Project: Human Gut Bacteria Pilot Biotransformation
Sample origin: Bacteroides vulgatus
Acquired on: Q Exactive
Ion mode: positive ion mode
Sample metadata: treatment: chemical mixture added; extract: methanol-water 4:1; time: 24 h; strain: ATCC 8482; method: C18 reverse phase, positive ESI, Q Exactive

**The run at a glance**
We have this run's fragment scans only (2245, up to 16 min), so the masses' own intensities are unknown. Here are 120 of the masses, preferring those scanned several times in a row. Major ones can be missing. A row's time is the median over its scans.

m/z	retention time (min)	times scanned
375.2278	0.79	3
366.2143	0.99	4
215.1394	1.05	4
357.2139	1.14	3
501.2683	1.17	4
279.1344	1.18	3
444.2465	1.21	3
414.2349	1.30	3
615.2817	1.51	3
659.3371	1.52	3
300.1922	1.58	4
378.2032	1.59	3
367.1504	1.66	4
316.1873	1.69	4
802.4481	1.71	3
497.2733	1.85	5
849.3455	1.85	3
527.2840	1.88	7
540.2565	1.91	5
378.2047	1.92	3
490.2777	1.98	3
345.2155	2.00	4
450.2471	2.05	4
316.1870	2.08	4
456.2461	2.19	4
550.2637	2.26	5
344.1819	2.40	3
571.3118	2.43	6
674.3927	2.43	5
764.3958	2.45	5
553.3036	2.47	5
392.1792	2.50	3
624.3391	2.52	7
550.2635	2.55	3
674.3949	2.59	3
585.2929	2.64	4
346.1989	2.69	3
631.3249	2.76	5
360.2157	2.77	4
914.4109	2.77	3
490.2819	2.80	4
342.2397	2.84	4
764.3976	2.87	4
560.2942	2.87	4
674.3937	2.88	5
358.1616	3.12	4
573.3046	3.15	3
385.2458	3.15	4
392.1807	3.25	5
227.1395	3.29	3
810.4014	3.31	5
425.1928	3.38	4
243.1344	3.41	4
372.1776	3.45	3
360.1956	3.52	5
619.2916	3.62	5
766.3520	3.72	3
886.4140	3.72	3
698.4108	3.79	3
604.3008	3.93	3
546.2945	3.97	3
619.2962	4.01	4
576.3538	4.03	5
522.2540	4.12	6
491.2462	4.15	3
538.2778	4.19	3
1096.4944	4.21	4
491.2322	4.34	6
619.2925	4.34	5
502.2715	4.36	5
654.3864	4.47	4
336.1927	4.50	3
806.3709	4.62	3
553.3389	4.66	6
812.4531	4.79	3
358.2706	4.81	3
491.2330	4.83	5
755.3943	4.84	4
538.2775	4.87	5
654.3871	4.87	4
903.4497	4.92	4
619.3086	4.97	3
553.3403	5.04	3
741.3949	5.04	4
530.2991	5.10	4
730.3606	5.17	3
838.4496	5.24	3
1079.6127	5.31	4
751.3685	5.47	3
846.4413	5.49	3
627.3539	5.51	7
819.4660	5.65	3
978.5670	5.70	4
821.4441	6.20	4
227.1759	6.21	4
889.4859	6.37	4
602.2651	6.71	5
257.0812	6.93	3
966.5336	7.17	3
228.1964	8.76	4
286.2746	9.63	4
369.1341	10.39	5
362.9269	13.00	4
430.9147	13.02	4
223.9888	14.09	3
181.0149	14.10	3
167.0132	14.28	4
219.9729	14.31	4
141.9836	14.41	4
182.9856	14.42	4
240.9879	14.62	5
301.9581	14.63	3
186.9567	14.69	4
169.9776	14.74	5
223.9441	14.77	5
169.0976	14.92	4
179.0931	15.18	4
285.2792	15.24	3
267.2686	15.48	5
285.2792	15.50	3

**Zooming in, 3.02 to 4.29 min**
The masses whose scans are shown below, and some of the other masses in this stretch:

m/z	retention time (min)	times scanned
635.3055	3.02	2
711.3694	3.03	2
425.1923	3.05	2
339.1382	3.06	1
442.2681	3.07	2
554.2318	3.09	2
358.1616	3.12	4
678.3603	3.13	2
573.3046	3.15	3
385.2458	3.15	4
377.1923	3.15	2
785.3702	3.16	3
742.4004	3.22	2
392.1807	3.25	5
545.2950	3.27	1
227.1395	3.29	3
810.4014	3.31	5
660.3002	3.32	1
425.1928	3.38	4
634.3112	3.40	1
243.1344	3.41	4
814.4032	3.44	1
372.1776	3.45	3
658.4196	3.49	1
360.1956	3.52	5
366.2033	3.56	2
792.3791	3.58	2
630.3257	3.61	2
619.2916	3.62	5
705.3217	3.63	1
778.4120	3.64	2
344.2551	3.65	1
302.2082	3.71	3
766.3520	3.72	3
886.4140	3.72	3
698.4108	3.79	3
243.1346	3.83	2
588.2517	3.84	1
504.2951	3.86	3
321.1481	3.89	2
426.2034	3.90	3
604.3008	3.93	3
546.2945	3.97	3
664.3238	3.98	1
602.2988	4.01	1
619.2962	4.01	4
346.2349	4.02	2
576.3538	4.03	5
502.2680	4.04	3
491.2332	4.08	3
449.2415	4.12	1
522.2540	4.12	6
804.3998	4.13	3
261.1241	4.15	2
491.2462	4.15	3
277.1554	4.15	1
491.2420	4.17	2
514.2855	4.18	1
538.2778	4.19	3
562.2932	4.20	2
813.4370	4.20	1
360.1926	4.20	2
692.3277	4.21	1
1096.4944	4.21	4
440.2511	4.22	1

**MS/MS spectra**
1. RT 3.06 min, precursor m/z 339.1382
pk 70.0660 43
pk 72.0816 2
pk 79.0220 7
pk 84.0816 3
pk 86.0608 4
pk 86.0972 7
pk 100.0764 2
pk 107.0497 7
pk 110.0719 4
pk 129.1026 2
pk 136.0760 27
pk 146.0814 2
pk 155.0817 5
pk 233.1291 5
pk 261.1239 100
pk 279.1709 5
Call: Candidate ion formulas, none certain: C16H23N2O4S+ 0.67. If right, neutral C16H22N2O4S, [M+H]+. If C16H23N2O4S+: fragment formulas: 279.1709 C15H23N2O3+, 261.1239 C14H17N2O3+, 233.1291 C13H17N2O2+, 155.0817 C7H11N2O2+, 136.0760 C8H10NO+, 107.0497 C7H7O+, 86.0972 C5H12N+, 86.0608 C4H8NO+, 79.0220 C2H7OS+, 70.0660 C4H8N+.

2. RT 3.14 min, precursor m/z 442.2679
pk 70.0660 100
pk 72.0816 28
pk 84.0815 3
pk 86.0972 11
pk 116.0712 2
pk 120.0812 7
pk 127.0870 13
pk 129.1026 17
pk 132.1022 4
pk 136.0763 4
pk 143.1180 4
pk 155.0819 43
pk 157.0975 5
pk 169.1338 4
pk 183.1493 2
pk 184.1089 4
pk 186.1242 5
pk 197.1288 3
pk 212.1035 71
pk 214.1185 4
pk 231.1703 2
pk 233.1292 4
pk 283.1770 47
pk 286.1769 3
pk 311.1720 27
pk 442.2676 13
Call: Likely formula C20H35N5O6 ([M+H]+, ion C20H36N5O6+). Estimated probability 0.75. Class: Polypeptides.
Assigned peaks: 70.0660 = C4H8N+ | 72.0816 = C4H10N+ | 86.0972 = C5H12N+ | 120.0812 = C8H10N+ | 127.0870 = C6H11N2O+ | 129.1026 = C6H13N2O+ | 136.0763 = C8H10NO+ | 143.1180 = C7H15N2O+ | 155.0819 = C7H11N2O2+ | 157.0975 = C7H13N2O2+ | 184.1089 = C8H14N3O2+ | 186.1242 = C8H16N3O2+ | 212.1035 = C9H14N3O3+ | 214.1185 = C9H16N3O3+ | 283.1770 = C13H23N4O3+ | 311.1720 = C14H23N4O4+ | 442.2676 = C20H36N5O6+ (precursor)

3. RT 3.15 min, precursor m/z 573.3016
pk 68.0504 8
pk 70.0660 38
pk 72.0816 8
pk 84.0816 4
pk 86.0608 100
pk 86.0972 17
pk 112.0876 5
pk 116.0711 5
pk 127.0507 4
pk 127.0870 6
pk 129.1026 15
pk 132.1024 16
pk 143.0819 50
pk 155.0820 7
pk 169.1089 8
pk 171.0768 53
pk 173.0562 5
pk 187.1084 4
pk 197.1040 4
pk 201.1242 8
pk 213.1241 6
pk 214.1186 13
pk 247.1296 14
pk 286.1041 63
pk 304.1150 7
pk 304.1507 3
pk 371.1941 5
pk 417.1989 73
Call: Best ion formula, uncertain: C23H41N8O9+. This spectrum alone may not be enough to confirm it. Estimated probability 0.59.
Candidates for C23H40N8O9 [M+H]+, with the chance of each: CC(NC(=O)CNC(=O)C1CC(O)CN1C(=O)C(CCC(N)=O)NC(=O)CN)C(=O)NC(CCCCN)C(=O)O (in silico): 0.10 | other: 0.90
Assigned peaks: 68.0504 = C4H6N+ | 70.0660 = C4H8N+ | 72.0816 = C4H10N+ | 86.0608 = C4H8NO+ | 86.0972 = C5H12N+ | 112.0876 = C5H10N3+ | 116.0711 = C5H10NO2+ | 127.0870 = C6H11N2O+ | 129.1026 = C6H13N2O+ | 132.1024 = C6H14NO2+ | 143.0819 = C6H11N2O2+ | 155.0820 = C7H11N2O2+ | 169.1089 = C7H13N4O+ | 171.0768 = C7H11N2O3+ | 173.0562 = C6H9N2O4+ | 197.1040 = C8H13N4O2+ | 201.1242 = C9H17N2O3+ | 213.1241 = C10H17N2O3+ | 214.1186 = C9H16N3O3+ | 247.1296 = C10H19N2O5+ | 286.1041 = C11H16N3O6+ | 304.1150 = C11H18N3O7+ | 371.1941 = C16H27N4O6+ | 417.1989 = C17H29N4O8+

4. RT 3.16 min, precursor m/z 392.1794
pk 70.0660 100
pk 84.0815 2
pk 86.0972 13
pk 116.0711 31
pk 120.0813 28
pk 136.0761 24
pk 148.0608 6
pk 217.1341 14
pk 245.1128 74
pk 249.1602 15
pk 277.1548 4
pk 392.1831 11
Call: By mass alone: 136.0761 C8H10NO+, 120.0813 C8H10N+, 116.0711 C5H10NO2+, 86.0972 C5H12N+.

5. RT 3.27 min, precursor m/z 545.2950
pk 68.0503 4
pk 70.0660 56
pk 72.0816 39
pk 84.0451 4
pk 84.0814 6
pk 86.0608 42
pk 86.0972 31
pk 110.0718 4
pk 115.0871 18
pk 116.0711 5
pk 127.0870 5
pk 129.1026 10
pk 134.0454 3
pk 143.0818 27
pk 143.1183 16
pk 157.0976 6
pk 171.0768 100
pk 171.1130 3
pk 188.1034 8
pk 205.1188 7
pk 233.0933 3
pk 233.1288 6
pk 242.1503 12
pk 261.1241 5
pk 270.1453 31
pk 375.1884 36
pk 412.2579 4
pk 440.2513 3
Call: By mass alone: 171.0768 C7H11N2O3+, 157.0976 C7H13N2O2+, 143.1183 C7H15N2O+, 143.0818 C6H11N2O2+, 129.1026 C6H13N2O+, 127.0870 C6H11N2O+, 115.0871 C5H11N2O+, 86.0972 C5H12N+, 86.0608 C4H8NO+, 84.0814 C5H10N+, 72.0816 C4H10N+.

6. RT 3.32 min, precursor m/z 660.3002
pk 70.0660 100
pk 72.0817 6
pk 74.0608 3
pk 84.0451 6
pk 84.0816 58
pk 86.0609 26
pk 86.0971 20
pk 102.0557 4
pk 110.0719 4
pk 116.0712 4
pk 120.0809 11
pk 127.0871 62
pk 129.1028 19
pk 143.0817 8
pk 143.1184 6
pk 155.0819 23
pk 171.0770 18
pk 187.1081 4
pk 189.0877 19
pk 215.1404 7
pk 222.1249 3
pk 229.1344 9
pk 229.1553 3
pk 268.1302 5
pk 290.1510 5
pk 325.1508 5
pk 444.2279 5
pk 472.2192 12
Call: Best ion formula, uncertain: C30H42N7O10+. Estimated probability 0.59.
Assigned peaks: 70.0660 = C4H8N+ | 72.0817 = C4H10N+ | 84.0451 = C4H6NO+ | 84.0816 = C5H10N+ | 86.0609 = C4H8NO+ | 86.0971 = C5H12N+ | 120.0809 = C8H10N+ | 127.0871 = C6H11N2O+ | 129.1028 = C6H13N2O+ | 143.0817 = C6H11N2O2+ | 143.1184 = C7H15N2O+ | 155.0819 = C7H11N2O2+ | 171.0770 = C7H11N2O3+ | 189.0877 = C7H13N2O4+ | 215.1404 = C10H19N2O3+ | 229.1344 = C14H17N2O+ | 268.1302 = C12H18N3O4+ | 290.1510 = C15H20N3O3+

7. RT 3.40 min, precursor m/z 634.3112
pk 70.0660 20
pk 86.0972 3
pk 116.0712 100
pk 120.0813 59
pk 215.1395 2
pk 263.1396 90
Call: By mass alone: 120.0813 C8H10N+, 116.0712 C5H10NO2+. Candidate ion formulas, none certain: C33H45N3NaO8+ 0.25.

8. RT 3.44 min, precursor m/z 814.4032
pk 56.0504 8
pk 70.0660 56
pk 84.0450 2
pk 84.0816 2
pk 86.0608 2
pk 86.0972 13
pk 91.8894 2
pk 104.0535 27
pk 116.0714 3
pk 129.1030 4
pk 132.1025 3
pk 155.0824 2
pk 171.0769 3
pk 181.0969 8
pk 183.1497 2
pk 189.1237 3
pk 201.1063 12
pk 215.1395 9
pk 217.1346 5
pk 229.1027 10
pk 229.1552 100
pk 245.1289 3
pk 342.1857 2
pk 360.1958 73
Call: By mass alone: 86.0972 C5H12N+, 70.0660 C4H8N+.

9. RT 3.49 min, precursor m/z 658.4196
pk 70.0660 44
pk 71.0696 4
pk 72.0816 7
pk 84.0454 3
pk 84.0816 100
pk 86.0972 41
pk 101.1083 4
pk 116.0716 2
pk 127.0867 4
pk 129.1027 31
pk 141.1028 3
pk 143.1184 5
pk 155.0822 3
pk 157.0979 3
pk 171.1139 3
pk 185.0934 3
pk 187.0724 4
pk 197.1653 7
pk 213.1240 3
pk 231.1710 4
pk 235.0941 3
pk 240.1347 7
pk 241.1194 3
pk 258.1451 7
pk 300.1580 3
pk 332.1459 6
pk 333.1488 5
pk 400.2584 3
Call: By mass alone: 143.1184 C7H15N2O+, 129.1027 C6H13N2O+, 86.0972 C5H12N+, 84.0816 C5H10N+, 72.0816 C4H10N+.

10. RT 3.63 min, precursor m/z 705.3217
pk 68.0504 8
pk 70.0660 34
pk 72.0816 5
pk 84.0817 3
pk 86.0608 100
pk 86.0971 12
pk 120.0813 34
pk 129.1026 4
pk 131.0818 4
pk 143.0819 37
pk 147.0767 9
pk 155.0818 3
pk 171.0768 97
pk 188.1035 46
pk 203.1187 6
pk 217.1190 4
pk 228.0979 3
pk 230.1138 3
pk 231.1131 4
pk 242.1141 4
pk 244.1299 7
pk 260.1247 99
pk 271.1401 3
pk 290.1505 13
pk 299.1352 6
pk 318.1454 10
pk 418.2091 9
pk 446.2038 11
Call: Likely formula C31H44N8O11 ([M+H]+, ion C31H45N8O11+). Estimated probability 0.89.
Assigned peaks: 68.0504 = C4H6N+ | 70.0660 = C4H8N+ | 72.0816 = C4H10N+ | 86.0608 = C4H8NO+ | 86.0971 = C5H12N+ | 120.0813 = C8H10N+ | 131.0818 = C5H11N2O2+ | 143.0819 = C6H11N2O2+ | 147.0767 = C5H11N2O3+ | 171.0768 = C7H11N2O3+ | 188.1035 = C7H14N3O3+ | 203.1187 = C12H15N2O+ | 217.1190 = C9H17N2O4+ | 231.1131 = C13H15N2O2+ | 244.1299 = C10H18N3O4+ | 260.1247 = C10H18N3O5+ | 290.1505 = C15H20N3O3+ | 318.1454 = C16H20N3O4+

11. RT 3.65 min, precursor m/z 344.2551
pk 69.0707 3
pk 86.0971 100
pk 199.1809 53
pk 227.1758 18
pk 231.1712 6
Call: Likely formula C17H33N3O4 ([M+H]+, ion C17H34N3O4+). Estimated probability 1.00.
Candidates for C17H33N3O4 [M+H]+, with the chance of each: Ile-Ile-Val, CCC(C)C(N)C(=O)NC(C(=O)NC(C(=O)O)C(C)C)C(C)CC: 0.18 | Leu-Ile-Val, CCC(C)C(NC(=O)C(N)CC(C)C)C(=O)NC(C(=O)O)C(C)C: 0.07 | Ile-Leu-Val, CCC(C)C(N)C(=O)NC(CC(C)C)C(=O)NC(C(=O)O)C(C)C: 0.07 | Leu-Leu-Val, CC(C)CC(N)C(=O)NC(CC(C)C)C(=O)NC(C(=O)O)C(C)C: 0.05 | other: 0.63
Assigned peaks: 86.0971 = C5H12N+ | 199.1809 = C11H23N2O+ | 227.1758 = C12H23N2O2+ | 231.1712 = C11H23N2O3+

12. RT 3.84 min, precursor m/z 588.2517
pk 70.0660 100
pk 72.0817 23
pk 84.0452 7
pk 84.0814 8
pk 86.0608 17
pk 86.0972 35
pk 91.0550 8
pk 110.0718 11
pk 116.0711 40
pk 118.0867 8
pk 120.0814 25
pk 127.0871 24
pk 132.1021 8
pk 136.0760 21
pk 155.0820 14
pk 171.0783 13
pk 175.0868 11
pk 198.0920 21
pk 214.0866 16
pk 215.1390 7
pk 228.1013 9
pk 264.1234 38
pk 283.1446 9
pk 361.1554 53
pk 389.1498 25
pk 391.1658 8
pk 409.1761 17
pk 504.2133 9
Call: By mass alone: 155.0820 C7H11N2O2+, 136.0760 C8H10NO+, 132.1021 C6H14NO2+, 127.0871 C6H11N2O+, 120.0814 C8H10N+, 118.0867 C5H12NO2+, 116.0711 C5H10NO2+, 110.0718 C5H8N3+, 91.0550 C7H7+, 86.0972 C5H12N+, 86.0608 C4H8NO+, 84.0814 C5H10N+, 84.0452 C4H6NO+.

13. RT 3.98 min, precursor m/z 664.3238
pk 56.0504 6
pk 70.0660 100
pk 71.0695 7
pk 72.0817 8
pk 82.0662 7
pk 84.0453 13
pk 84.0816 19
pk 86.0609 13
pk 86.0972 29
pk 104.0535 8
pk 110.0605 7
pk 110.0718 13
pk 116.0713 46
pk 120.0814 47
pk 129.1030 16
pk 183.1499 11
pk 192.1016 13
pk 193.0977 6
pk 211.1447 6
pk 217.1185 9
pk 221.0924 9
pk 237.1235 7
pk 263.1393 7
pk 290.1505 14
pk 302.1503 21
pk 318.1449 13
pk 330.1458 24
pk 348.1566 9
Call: By mass alone: 129.1030 C6H13N2O+, 120.0814 C8H10N+, 116.0713 C5H10NO2+, 110.0718 C5H8N3+, 110.0605 C6H8NO+, 86.0972 C5H12N+, 86.0609 C4H8NO+, 84.0816 C5H10N+.

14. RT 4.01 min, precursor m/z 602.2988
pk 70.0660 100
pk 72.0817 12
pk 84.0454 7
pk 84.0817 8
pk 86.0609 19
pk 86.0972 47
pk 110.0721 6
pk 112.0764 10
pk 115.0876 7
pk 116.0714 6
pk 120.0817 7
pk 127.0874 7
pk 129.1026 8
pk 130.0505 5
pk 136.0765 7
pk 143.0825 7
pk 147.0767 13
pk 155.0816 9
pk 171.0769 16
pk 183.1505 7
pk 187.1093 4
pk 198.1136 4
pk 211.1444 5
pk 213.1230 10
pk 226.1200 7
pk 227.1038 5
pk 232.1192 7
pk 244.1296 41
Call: By mass alone: 171.0769 C7H11N2O3+, 147.0767 C5H11N2O3+, 143.0825 C6H11N2O2+, 136.0765 C8H10NO+, 130.0505 C5H8NO3+, 129.1026 C6H13N2O+, 127.0874 C6H11N2O+, 120.0817 C8H10N+, 116.0714 C5H10NO2+, 115.0876 C5H11N2O+, 112.0764 C6H10NO+, 86.0972 C5H12N+, 86.0609 C4H8NO+, 84.0817 C5H10N+.

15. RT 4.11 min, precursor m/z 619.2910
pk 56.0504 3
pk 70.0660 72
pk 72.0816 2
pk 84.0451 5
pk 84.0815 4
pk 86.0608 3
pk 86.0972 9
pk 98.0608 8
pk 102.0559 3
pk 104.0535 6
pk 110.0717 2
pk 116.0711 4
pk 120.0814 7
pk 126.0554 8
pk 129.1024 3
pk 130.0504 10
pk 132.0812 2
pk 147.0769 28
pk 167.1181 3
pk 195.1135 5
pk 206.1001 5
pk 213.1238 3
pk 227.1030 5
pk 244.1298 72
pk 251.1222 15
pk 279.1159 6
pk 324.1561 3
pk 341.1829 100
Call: Likely formula C29H42N6O7S ([M+H]+, ion C29H43N6O7S+). Estimated probability 0.99. Class: Polypeptides.
Candidates for C29H42N6O7S [M+H]+, with the chance of each: CSCCC(N)C(=O)NC(Cc1ccccc1)C(=O)N1CCCC1C(=O)N1CCCC1C(=O)NC(CCC(N)=O)C(=O)O (in silico): 0.23 | other: 0.77
Assigned peaks: 70.0660 = C4H8N+ | 84.0451 = C4H6NO+ | 84.0815 = C5H10N+ | 86.0972 = C5H12N+ | 98.0608 = C5H8NO+ | 104.0535 = C4H10NS+ | 116.0711 = C5H10NO2+ | 120.0814 = C8H10N+ | 126.0554 = C6H8NO2+ | 130.0504 = C5H8NO3+ | 147.0769 = C5H11N2O3+ | 195.1135 = C10H15N2O2+ | 206.1001 = C12H16NS+ | 227.1030 = C10H15N2O4+ | 244.1298 = C10H18N3O4+ | 251.1222 = C13H19N2OS+ | 341.1829 = C15H25N4O5+

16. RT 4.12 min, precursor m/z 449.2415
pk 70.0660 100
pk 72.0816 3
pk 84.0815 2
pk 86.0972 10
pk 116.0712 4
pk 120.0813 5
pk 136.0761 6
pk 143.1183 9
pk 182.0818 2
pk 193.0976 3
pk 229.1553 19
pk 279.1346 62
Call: Likely formula C22H32N4O6 ([M+H]+, ion C22H33N4O6+). Estimated probability 1.00. Class: Polypeptides.
Candidates for C22H32N4O6 [M+H]+, with the chance of each: CCC(C)C(NC(=O)CN)C(=O)N1CCCC1C(=O)NC(Cc1ccc(O)cc1)C(=O)O (in silico): 0.09 | CC(C)CC(NC(=O)CN)C(=O)N1CCCC1C(=O)NC(Cc1ccc(O)cc1)C(=O)O (in silico): 0.03 | other: 0.88
Assigned peaks: 70.0660 = C4H8N+ | 86.0972 = C5H12N+ | 120.0813 = C8H10N+ | 136.0761 = C8H10NO+ | 143.1183 = C7H15N2O+ | 229.1553 = C11H21N2O3+ | 279.1346 = C14H19N2O4+

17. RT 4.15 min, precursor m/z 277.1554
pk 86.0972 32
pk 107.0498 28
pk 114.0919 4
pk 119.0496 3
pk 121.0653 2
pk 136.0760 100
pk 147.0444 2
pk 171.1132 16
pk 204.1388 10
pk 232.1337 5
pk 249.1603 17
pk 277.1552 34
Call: [M+H]+ of Cyclo(Tyr-Leu) (C15H20N2O3); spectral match. CC(C)CC1NC(=O)C(Cc2ccc(O)cc2)NC1=O No standard was run, so an isomer is possible. (Organic acids and derivatives > Carboxylic acids and derivatives).
Assigned peaks: 86.0972 = C5H12N+ | 107.0498 = C7H7O+ | 114.0919 = C6H12NO+ | 119.0496 = C8H7O+ | 121.0653 = C8H9O+ | 136.0760 = C8H10NO+ | 147.0444 = C9H7O2+ | 171.1132 = C8H15N2O2+ | 204.1388 = C13H18NO+ | 232.1337 = C14H18NO2+ | 249.1603 = C14H21N2O2+ | 277.1552 = C15H21N2O3+ (precursor)

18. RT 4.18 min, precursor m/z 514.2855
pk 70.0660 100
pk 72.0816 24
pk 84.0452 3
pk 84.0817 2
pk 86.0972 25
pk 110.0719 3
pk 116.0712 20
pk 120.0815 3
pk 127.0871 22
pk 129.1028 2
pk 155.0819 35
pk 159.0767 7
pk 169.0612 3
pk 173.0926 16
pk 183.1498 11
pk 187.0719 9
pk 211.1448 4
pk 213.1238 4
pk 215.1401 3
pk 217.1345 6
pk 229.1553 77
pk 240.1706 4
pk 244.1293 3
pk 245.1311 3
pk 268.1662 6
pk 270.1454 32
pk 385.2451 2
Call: The ion is C23H40N5O8+. Estimated probability 0.93.
Assigned peaks: 70.0660 = C4H8N+ | 72.0816 = C4H10N+ | 86.0972 = C5H12N+ | 116.0712 = C5H10NO2+ | 127.0871 = C6H11N2O+ | 155.0819 = C7H11N2O2+ | 159.0767 = C6H11N2O3+ | 173.0926 = C7H13N2O3+ | 183.1498 = C10H19N2O+ | 187.0719 = C7H11N2O4+ | 217.1345 = C13H17N2O+ | 229.1553 = C11H21N2O3+ | 240.1706 = C12H22N3O2+ | 268.1662 = C13H22N3O3+ | 270.1454 = C12H20N3O4+

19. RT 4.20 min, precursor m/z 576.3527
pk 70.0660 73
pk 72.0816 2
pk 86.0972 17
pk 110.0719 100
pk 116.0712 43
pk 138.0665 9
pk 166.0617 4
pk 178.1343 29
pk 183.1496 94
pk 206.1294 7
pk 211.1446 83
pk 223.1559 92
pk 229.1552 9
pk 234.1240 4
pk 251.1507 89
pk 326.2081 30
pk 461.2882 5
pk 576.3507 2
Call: Likely formula C28H45N7O6 ([M+H]+, ion C28H46N7O6+). Estimated probability 1.00. Class: Polypeptides.
Assigned peaks: 70.0660 = C4H8N+ | 86.0972 = C5H12N+ | 110.0719 = C5H8N3+ | 116.0712 = C5H10NO2+ | 138.0665 = C6H8N3O+ | 178.1343 = C10H16N3+ | 183.1496 = C10H19N2O+ | 206.1294 = C11H16N3O+ | 211.1446 = C11H19N2O2+ | 223.1559 = C11H19N4O+ | 229.1552 = C11H21N2O3+ | 234.1240 = C12H16N3O2+ | 251.1507 = C12H19N4O2+ | 326.2081 = C16H28N3O4+ | 461.2882 = C23H37N6O4+ | 576.3507 = C28H46N7O6+ (precursor)

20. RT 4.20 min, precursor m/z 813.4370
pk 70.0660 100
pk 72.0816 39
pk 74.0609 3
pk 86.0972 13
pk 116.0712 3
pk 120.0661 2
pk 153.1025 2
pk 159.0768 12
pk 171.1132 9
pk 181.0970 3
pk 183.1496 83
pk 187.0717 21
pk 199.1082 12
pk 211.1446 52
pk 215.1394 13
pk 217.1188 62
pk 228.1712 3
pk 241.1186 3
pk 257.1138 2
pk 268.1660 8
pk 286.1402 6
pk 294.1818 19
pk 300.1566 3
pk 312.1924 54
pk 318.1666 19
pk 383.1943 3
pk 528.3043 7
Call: Likely formula C36H60N8O13 ([M+H]+, ion C36H61N8O13+). Estimated probability 0.98. Class: Polypeptides.
Assigned peaks: 70.0660 = C4H8N+ | 72.0816 = C4H10N+ | 86.0972 = C5H12N+ | 159.0768 = C6H11N2O3+ | 171.1132 = C8H15N2O2+ | 183.1496 = C10H19N2O+ | 187.0717 = C7H11N2O4+ | 199.1082 = C9H15N2O3+ | 211.1446 = C11H19N2O2+ | 215.1394 = C10H19N2O3+ | 217.1188 = C9H17N2O4+ | 268.1660 = C13H22N3O3+ | 286.1402 = C12H20N3O5+ | 294.1818 = C15H24N3O3+ | 312.1924 = C15H26N3O4+ | 318.1666 = C13H24N3O6+

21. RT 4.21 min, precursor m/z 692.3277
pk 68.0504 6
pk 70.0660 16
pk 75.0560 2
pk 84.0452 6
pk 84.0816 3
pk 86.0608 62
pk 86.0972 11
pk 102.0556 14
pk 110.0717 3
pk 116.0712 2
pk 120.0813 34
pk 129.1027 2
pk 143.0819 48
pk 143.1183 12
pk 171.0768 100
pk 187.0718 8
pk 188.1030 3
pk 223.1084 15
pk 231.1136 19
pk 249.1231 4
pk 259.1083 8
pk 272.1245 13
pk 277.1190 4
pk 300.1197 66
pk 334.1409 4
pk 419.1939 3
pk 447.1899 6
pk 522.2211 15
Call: Likely formula C31H45N7O11 ([M+H]+, ion C31H46N7O11+). Estimated probability 0.99.
Assigned peaks: 68.0504 = C4H6N+ | 70.0660 = C4H8N+ | 84.0452 = C4H6NO+ | 86.0608 = C4H8NO+ | 86.0972 = C5H12N+ | 102.0556 = C4H8NO2+ | 120.0813 = C8H10N+ | 143.0819 = C6H11N2O2+ | 143.1183 = C7H15N2O+ | 171.0768 = C7H11N2O3+ | 187.0718 = C7H11N2O4+ | 223.1084 = C11H15N2O3+ | 231.1136 = C13H15N2O2+ | 259.1083 = C14H15N2O3+ | 272.1245 = C11H18N3O5+ | 277.1190 = C14H17N2O4+ | 300.1197 = C12H18N3O6+ | 447.1899 = C21H27N4O7+ | 522.2211 = C23H32N5O9+

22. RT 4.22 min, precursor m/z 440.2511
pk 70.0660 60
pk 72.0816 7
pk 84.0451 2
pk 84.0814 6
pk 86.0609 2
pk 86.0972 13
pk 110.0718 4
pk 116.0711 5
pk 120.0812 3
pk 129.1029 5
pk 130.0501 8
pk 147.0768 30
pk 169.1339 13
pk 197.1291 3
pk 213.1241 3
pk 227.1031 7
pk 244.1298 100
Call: Likely formula C20H33N5O6 ([M+H]+, ion C20H34N5O6+). Estimated probability 0.99. Class: Polypeptides.
Candidates for C20H33N5O6 [M+H]+, with the chance of each: CC(C)C(NC(=O)C1CCCN1)C(=O)N1CCCC1C(=O)NC(CCC(N)=O)C(=O)O (in silico): 0.22 | other: 0.78
Assigned peaks: 70.0660 = C4H8N+ | 72.0816 = C4H10N+ | 84.0814 = C5H10N+ | 86.0972 = C5H12N+ | 116.0711 = C5H10NO2+ | 129.1029 = C6H13N2O+ | 130.0501 = C5H8NO3+ | 147.0768 = C5H11N2O3+ | 169.1339 = C9H17N2O+ | 227.1031 = C10H15N2O4+ | 244.1298 = C10H18N3O4+

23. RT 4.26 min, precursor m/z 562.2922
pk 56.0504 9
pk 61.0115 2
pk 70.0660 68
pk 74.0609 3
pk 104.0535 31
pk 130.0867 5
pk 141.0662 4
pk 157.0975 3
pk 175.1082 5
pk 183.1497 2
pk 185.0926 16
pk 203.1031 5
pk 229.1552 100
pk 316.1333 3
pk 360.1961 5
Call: Likely formula C24H43N5O8S ([M+H]+, ion C24H44N5O8S+). Estimated probability 0.96.
Candidates for C24H43N5O8S [M+H]+, with the chance of each: CSCCC(NC(=O)C(NC(=O)C(N)C(C)O)C(C)O)C(=O)N1CCCC1C(=O)NC(CC(C)C)C(=O)O (in silico): 0.07 | CCC(C)C(NC(=O)C1CCCN1C(=O)C(CCSC)NC(=O)C(NC(=O)C(N)C(C)O)C(C)O)C(=O)O (in silico): 0.05 | other: 0.88
Assigned peaks: 56.0504 = C3H6N+ | 70.0660 = C4H8N+ | 104.0535 = C4H10NS+ | 130.0867 = C6H12NO2+ | 141.0662 = C6H9N2O2+ | 175.1082 = C7H15N2O3+ | 185.0926 = C8H13N2O3+ | 203.1031 = C8H15N2O4+ | 229.1552 = C11H21N2O3+ | 360.1961 = C16H30N3O4S+

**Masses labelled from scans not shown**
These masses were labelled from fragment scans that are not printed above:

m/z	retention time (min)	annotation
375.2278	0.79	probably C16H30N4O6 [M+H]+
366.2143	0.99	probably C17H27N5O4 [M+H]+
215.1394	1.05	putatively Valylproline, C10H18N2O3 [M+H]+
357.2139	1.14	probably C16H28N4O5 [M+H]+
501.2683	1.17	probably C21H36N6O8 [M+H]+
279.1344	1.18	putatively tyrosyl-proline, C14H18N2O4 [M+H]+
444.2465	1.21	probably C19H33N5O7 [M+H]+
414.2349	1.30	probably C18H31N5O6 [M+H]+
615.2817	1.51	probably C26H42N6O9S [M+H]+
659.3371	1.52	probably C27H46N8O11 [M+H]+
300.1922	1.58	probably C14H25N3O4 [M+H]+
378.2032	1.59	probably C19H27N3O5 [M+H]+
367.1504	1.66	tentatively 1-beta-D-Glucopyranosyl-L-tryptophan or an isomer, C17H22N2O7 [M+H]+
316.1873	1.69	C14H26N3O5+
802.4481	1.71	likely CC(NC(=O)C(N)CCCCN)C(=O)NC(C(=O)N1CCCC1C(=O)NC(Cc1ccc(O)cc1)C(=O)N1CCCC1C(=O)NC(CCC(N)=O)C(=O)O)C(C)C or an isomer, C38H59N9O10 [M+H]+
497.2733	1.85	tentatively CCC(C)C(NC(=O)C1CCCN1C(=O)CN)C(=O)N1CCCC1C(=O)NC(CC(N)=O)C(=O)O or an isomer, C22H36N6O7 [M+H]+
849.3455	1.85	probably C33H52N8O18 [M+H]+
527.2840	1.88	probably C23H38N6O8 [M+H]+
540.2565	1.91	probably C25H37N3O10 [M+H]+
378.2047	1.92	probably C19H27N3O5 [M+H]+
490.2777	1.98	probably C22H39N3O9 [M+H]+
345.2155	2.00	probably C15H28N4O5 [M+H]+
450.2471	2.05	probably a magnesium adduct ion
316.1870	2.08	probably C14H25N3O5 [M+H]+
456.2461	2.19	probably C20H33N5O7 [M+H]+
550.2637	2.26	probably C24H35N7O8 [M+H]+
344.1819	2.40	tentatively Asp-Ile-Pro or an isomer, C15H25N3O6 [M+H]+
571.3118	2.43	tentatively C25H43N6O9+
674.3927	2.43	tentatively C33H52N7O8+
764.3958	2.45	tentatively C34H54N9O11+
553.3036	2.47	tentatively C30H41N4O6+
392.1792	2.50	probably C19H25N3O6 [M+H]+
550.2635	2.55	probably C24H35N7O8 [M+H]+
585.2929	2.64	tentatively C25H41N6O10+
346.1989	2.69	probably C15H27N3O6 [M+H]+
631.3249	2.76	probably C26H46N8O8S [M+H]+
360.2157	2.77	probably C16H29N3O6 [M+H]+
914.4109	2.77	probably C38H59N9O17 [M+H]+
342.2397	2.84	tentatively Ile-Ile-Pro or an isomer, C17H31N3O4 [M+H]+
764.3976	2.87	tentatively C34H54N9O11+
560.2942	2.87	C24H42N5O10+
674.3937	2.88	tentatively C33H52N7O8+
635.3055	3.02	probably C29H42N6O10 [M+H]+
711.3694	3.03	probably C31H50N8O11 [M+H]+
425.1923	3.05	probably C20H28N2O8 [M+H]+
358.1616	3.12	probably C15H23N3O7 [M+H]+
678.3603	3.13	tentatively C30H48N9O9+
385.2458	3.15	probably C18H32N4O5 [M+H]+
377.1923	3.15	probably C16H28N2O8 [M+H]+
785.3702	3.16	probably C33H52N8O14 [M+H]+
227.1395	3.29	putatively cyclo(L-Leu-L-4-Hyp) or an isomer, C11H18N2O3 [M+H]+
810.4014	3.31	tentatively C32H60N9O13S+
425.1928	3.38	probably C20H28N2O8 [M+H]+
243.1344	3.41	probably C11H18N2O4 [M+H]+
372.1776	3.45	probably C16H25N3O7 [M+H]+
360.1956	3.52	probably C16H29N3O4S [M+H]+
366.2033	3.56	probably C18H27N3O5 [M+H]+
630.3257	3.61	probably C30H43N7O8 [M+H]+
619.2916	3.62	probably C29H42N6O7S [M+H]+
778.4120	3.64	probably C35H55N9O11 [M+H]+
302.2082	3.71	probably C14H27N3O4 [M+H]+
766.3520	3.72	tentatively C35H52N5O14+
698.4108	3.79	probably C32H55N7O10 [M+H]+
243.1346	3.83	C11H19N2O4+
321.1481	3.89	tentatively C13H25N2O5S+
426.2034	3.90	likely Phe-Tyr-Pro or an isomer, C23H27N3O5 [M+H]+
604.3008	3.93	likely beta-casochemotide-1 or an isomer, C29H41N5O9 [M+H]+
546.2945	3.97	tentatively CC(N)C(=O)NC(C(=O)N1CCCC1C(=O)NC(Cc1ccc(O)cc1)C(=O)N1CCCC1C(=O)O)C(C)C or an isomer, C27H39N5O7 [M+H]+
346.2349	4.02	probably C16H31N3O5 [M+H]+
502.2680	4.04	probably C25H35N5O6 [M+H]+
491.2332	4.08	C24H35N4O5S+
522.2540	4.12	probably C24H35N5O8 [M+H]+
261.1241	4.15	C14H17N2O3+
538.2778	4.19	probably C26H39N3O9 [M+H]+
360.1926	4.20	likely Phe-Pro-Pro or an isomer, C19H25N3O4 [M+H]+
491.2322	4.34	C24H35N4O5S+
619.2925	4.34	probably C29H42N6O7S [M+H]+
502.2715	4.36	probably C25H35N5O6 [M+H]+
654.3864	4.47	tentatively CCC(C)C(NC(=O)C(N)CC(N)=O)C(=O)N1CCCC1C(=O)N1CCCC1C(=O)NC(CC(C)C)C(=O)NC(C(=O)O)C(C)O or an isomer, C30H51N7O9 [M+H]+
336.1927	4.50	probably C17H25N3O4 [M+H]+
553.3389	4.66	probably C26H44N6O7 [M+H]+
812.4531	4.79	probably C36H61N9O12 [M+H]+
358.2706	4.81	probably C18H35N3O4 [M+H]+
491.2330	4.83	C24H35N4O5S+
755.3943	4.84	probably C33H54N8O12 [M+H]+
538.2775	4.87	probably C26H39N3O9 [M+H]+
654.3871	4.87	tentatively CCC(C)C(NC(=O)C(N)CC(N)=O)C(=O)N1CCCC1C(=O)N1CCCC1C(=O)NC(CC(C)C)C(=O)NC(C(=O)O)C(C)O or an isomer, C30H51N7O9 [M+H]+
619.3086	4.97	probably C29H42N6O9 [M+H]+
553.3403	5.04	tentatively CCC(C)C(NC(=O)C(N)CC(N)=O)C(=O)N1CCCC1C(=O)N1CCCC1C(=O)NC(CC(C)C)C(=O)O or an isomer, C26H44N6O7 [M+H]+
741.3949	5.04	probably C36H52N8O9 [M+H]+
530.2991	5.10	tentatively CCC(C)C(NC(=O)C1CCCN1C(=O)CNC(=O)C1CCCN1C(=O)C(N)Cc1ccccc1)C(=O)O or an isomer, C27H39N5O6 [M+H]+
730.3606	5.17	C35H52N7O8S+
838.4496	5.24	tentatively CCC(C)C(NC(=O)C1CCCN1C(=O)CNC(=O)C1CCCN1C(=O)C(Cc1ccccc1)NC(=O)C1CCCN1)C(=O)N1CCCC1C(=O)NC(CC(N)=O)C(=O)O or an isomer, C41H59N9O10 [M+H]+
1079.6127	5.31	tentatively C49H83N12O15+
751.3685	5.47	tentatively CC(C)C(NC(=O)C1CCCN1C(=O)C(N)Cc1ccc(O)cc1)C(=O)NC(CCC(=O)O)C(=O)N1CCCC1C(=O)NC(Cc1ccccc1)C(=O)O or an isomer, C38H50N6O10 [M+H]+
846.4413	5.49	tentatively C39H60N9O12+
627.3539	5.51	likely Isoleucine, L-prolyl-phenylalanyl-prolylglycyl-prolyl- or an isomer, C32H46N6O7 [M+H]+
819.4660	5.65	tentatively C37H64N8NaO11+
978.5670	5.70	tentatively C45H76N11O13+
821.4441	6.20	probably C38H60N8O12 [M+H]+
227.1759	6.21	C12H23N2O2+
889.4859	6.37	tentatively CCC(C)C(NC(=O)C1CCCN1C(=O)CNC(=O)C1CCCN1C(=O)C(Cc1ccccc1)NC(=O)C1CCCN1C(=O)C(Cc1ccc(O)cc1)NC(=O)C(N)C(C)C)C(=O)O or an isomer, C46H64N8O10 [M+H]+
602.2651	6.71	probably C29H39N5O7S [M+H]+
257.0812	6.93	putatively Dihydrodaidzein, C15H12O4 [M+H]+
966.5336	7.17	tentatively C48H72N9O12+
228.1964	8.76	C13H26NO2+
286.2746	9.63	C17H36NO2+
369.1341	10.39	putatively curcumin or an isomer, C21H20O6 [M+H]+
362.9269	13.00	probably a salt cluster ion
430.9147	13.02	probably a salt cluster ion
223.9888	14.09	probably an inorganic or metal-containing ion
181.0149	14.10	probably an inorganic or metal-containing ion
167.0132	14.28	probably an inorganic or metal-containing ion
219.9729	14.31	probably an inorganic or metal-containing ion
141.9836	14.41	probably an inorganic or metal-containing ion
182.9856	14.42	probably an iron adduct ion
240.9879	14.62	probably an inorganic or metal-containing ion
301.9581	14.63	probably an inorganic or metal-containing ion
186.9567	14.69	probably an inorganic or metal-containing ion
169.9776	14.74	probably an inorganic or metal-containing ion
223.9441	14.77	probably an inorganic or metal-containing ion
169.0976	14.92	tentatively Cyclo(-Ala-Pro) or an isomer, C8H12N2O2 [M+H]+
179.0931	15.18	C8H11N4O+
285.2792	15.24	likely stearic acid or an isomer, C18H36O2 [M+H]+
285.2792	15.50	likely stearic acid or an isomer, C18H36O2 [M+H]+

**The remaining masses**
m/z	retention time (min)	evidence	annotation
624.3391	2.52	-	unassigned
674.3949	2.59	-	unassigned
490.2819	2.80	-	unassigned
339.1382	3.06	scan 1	unassigned
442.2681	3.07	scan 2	probably C20H35N5O6 [M+H]+
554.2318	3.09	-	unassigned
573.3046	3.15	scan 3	tentatively C23H41N8O9+
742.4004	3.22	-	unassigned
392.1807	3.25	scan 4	unassigned
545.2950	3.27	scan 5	unassigned
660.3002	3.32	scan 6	tentatively C30H42N7O10+
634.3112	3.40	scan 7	unassigned
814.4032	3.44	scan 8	unassigned
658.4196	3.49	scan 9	unassigned
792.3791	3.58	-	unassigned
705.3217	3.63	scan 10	probably C31H44N8O11 [M+H]+
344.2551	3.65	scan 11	probably C17H33N3O4 [M+H]+
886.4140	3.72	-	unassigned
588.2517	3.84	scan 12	unassigned
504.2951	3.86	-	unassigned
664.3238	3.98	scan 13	unassigned
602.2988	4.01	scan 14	unassigned
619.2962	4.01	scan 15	probably C29H42N6O7S [M+H]+
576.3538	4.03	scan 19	probably C28H45N7O6 [M+H]+
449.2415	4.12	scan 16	probably C22H32N4O6 [M+H]+
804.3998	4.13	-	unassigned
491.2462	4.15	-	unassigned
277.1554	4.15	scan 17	putatively Cyclo(Tyr-Leu) or an isomer, C15H20N2O3 [M+H]+
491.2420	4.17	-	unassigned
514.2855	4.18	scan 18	C23H40N5O8+
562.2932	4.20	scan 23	probably C24H43N5O8S [M+H]+
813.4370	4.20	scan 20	probably C36H60N8O13 [M+H]+
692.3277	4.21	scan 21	probably C31H45N7O11 [M+H]+
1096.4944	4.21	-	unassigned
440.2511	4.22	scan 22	probably C20H33N5O6 [M+H]+
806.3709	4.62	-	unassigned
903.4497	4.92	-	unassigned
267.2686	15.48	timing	probably [M+H-H2O]+ of the molecule that gives 285.2792 (likely stearic acid or an isomer)

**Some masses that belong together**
- At 15.50 min, 2 masses probably come from one molecule, likely stearic acid or an isomer (C18H36O2): 285.2792 [M+H]+ and 267.2686 [M+H-H2O]+.